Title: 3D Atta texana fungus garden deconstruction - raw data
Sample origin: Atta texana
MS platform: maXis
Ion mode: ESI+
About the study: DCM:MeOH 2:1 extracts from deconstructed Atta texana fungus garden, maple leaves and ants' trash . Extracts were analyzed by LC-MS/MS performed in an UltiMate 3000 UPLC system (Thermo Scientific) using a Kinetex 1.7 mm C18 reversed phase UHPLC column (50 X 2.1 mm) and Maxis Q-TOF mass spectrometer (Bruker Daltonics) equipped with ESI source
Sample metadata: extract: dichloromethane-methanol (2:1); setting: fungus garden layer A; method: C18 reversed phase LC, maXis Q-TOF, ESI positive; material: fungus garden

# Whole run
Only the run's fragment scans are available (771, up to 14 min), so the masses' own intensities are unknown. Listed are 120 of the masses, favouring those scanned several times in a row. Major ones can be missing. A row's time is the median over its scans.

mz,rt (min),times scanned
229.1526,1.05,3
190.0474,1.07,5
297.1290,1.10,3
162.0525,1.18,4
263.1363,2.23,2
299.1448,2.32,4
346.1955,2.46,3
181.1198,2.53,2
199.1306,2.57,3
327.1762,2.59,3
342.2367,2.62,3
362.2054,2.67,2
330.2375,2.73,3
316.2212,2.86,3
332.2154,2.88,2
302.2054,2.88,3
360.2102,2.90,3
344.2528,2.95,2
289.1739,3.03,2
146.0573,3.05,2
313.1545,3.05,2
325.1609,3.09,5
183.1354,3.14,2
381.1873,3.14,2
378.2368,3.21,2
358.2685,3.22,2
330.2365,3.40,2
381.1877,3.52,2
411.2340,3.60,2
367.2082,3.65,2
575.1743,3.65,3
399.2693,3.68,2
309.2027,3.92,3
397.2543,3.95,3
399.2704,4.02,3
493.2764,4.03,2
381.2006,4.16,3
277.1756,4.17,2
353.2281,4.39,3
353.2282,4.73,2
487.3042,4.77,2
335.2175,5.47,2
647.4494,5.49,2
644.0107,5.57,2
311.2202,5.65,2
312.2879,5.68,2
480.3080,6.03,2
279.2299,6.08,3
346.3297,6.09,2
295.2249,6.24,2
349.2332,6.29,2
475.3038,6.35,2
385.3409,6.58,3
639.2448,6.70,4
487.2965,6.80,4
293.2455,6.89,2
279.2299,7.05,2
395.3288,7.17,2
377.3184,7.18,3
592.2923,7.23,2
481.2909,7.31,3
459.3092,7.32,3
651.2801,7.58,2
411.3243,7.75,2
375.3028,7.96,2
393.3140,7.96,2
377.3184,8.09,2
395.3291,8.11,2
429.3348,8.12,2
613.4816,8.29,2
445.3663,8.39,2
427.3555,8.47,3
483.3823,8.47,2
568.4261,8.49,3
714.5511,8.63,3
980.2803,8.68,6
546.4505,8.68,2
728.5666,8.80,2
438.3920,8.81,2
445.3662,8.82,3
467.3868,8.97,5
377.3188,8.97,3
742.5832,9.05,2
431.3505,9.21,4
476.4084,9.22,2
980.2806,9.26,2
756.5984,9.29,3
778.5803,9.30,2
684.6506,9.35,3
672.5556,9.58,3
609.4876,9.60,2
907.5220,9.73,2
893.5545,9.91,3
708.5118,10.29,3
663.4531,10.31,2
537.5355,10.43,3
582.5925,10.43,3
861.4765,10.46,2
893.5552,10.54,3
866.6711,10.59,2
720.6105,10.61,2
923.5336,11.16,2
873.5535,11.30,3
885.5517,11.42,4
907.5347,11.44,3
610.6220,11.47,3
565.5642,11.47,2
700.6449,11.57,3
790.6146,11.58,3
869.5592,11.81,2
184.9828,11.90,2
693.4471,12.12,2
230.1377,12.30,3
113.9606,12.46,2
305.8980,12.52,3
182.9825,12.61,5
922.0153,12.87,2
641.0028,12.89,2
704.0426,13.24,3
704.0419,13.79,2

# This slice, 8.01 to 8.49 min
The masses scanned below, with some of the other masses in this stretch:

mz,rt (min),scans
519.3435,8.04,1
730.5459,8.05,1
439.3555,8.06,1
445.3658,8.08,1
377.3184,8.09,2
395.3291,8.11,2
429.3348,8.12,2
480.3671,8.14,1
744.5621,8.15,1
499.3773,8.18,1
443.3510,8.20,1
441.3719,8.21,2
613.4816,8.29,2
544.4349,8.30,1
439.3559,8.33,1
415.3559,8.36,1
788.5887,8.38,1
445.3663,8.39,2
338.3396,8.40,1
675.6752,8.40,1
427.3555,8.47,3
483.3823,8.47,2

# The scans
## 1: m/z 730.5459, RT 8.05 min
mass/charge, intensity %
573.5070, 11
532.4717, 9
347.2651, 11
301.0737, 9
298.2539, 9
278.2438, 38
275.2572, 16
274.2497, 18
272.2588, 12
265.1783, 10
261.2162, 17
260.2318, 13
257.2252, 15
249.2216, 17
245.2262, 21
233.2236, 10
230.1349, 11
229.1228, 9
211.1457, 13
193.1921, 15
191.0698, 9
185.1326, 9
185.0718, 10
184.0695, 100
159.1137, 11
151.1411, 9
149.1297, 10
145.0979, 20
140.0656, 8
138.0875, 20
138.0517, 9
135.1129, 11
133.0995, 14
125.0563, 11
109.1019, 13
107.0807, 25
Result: Small ions: 135.1129 C5H15N2O2+, 109.1019 C8H13+, 107.0807 C3H11N2O2+.

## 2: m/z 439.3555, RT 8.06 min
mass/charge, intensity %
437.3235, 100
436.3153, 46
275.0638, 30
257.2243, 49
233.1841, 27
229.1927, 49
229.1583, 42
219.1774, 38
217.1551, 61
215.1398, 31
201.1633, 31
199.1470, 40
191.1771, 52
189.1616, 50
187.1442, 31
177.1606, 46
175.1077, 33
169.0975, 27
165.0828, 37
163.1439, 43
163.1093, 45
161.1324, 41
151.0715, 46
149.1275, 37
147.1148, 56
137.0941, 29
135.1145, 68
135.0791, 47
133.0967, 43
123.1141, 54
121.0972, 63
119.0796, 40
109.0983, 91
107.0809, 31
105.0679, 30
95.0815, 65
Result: Best ion formula, uncertain: C30H47O2+. Some main peaks are unassigned, so the spectrum may be mixed.

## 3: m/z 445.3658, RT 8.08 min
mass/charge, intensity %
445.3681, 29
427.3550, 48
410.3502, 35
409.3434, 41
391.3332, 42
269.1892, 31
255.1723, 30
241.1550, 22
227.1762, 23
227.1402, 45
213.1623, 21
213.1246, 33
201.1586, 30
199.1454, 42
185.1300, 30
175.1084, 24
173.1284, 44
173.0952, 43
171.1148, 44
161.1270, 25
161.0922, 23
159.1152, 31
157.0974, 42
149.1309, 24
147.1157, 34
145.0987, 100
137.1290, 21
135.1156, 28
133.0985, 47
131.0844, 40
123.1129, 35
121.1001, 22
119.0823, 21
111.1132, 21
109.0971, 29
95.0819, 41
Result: Best ion formula, uncertain: C29H49O3+. Some main peaks are unassigned, so the spectrum may be mixed.

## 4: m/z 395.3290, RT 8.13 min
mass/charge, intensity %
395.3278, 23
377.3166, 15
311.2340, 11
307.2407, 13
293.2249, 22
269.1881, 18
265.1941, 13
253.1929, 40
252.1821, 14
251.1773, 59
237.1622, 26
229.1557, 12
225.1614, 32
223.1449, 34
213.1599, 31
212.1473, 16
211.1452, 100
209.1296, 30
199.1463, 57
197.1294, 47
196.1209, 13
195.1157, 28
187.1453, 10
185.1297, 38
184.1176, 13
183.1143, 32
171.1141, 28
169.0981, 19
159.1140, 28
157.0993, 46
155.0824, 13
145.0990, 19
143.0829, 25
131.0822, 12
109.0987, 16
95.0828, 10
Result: Best ion formula, uncertain: C28H43O+. Another ion of the same compound would help confirm this. Some main peaks are unassigned, so the spectrum may be mixed.

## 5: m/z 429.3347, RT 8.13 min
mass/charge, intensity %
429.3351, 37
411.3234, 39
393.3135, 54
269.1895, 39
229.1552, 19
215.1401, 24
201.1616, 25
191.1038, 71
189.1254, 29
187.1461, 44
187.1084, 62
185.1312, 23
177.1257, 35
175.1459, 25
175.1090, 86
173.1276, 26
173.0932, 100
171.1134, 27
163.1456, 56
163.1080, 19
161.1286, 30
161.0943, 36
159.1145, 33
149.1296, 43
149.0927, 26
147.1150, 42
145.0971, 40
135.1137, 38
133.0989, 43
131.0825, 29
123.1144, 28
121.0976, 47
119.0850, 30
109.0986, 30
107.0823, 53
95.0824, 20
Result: Ion formula C28H45O3+; adduct and structure open. A better scan would help confirm this. Some main peaks are unassigned, so the spectrum may be mixed.

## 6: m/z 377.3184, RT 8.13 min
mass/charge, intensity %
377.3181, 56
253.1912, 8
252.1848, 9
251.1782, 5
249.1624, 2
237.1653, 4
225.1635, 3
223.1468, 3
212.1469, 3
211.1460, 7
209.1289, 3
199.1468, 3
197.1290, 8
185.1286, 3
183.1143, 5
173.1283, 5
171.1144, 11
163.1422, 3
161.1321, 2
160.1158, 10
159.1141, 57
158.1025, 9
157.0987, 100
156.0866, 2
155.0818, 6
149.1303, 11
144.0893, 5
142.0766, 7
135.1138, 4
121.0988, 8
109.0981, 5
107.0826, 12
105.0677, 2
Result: Best ion formula, uncertain: C28H41+. A better scan would help confirm this. Some main peaks are unassigned, so the spectrum may be mixed.

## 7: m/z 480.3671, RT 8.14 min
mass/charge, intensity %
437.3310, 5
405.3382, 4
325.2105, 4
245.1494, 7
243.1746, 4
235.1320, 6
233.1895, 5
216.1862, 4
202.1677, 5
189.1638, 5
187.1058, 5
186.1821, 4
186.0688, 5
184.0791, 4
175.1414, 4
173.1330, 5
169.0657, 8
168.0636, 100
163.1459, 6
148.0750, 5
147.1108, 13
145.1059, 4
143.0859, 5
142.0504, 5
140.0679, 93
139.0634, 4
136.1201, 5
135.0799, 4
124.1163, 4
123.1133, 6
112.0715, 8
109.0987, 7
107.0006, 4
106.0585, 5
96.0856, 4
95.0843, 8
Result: Best ion formula, uncertain: C28H50NO5+. A better scan would help confirm this. Some main peaks are unassigned, so the spectrum may be mixed.

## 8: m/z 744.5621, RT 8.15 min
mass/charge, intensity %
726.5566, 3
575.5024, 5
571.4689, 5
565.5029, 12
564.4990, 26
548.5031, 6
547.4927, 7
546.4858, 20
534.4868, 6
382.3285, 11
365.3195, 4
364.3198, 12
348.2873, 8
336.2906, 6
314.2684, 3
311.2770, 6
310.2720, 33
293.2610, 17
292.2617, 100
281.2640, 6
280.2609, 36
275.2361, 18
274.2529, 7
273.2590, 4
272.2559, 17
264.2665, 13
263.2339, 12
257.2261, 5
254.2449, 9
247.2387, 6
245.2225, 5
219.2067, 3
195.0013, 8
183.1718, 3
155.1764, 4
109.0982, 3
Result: Ion formula C41H78NO10+; adduct and structure open. A better scan would help confirm this.

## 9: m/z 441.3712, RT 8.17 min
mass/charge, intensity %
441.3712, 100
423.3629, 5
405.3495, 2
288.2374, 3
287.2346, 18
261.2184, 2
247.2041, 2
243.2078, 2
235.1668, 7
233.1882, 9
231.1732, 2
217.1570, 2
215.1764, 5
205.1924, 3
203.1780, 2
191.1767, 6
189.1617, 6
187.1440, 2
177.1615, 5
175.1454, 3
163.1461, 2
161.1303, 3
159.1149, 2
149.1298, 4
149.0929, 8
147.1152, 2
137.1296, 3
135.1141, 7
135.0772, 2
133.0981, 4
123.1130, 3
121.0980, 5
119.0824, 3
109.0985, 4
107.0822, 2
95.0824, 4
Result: Ion formula C30H49O2+; adduct and structure open. A better scan would help confirm this.

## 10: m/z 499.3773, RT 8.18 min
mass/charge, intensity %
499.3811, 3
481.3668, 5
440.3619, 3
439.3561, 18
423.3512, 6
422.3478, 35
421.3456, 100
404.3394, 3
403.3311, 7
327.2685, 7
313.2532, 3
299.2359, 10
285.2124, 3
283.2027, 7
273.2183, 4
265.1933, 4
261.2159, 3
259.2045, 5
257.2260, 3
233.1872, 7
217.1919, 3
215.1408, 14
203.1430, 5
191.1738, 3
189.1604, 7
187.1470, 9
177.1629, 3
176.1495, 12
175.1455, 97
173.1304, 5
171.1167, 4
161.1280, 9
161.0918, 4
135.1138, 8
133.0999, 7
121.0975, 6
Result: Ion formula C32H51O4+; adduct and structure open. A better scan would help confirm this. Some main peaks are unassigned, so the spectrum may be mixed.

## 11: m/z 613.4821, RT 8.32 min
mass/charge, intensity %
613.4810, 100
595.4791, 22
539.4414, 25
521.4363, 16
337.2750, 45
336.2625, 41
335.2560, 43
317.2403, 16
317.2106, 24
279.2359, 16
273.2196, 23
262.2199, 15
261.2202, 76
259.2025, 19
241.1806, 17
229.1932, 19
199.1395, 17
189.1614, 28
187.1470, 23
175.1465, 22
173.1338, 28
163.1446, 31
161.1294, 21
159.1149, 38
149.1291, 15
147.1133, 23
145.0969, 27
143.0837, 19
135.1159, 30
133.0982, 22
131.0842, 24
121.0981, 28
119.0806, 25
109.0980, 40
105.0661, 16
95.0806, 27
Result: Best ion formula, uncertain: C39H65O5+.

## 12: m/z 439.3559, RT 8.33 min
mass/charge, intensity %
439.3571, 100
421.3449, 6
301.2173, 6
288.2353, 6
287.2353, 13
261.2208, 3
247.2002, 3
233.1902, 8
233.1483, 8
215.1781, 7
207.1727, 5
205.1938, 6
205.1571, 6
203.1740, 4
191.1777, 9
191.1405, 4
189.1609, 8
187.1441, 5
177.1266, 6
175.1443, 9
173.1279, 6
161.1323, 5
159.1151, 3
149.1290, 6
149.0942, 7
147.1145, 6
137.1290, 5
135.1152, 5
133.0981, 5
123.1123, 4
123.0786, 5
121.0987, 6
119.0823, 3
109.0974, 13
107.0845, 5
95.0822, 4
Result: Ion formula C30H47O2+; adduct and structure open.

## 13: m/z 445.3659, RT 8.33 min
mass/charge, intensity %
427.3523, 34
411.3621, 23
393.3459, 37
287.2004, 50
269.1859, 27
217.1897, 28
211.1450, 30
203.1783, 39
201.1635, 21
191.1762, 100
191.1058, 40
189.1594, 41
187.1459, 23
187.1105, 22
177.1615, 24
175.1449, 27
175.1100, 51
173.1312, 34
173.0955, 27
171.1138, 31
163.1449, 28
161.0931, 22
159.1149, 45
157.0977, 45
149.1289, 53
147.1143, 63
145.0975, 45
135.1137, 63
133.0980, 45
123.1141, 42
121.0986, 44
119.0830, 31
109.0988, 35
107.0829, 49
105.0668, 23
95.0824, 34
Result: Likely formula C29H48O3 ([M+H]+, ion C29H49O3+). Some main peaks are unassigned, so the spectrum may be mixed.

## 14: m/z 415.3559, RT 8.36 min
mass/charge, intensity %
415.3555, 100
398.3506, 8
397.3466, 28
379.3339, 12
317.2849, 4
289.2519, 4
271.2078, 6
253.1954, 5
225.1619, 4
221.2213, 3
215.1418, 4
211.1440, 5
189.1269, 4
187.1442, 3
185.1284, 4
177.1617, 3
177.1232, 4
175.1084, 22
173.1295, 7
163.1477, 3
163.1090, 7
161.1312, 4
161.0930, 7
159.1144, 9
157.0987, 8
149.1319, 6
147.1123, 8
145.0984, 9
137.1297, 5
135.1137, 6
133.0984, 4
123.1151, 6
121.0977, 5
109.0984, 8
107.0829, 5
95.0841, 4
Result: Ion formula C28H47O2+; adduct and structure open. A better scan would help confirm this.

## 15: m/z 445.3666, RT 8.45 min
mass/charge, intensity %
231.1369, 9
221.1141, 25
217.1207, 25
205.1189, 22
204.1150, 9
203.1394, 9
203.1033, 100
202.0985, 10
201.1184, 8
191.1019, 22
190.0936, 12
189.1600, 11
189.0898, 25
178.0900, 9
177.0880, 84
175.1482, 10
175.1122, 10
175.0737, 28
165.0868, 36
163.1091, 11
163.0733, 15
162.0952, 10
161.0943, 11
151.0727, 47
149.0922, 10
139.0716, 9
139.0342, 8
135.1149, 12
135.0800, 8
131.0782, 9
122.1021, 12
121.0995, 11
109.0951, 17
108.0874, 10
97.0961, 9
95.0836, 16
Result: Best ion formula, uncertain: C29H49O3+. A better scan would help confirm this. Some main peaks are unassigned, so the spectrum may be mixed.

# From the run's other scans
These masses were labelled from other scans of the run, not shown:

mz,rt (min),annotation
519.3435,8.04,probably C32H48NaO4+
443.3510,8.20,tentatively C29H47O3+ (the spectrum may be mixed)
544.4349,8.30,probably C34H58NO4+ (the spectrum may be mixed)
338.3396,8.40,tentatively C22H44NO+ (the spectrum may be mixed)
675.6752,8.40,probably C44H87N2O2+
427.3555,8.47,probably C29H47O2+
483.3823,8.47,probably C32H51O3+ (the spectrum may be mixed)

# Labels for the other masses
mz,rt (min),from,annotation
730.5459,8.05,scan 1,no label
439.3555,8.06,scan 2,tentatively C30H47O2+ (the spectrum may be mixed)
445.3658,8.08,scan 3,tentatively C29H49O3+ (the spectrum may be mixed)
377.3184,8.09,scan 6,tentatively C28H41+ (the spectrum may be mixed)
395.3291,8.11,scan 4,tentatively C28H43O+ (the spectrum may be mixed)
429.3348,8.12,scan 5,probably C28H45O3+ (the spectrum may be mixed)
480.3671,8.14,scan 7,tentatively C28H50NO5+ (the spectrum may be mixed)
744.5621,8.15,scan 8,probably C41H78NO10+
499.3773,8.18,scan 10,probably C32H51O4+ (the spectrum may be mixed)
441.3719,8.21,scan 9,probably C30H49O2+
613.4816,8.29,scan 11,tentatively C39H65O5+
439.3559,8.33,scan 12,probably C30H47O2+
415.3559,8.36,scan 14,probably C28H47O2+
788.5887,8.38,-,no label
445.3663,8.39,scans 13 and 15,probably C29H48O3 [M+H]+ (the spectrum may be mixed)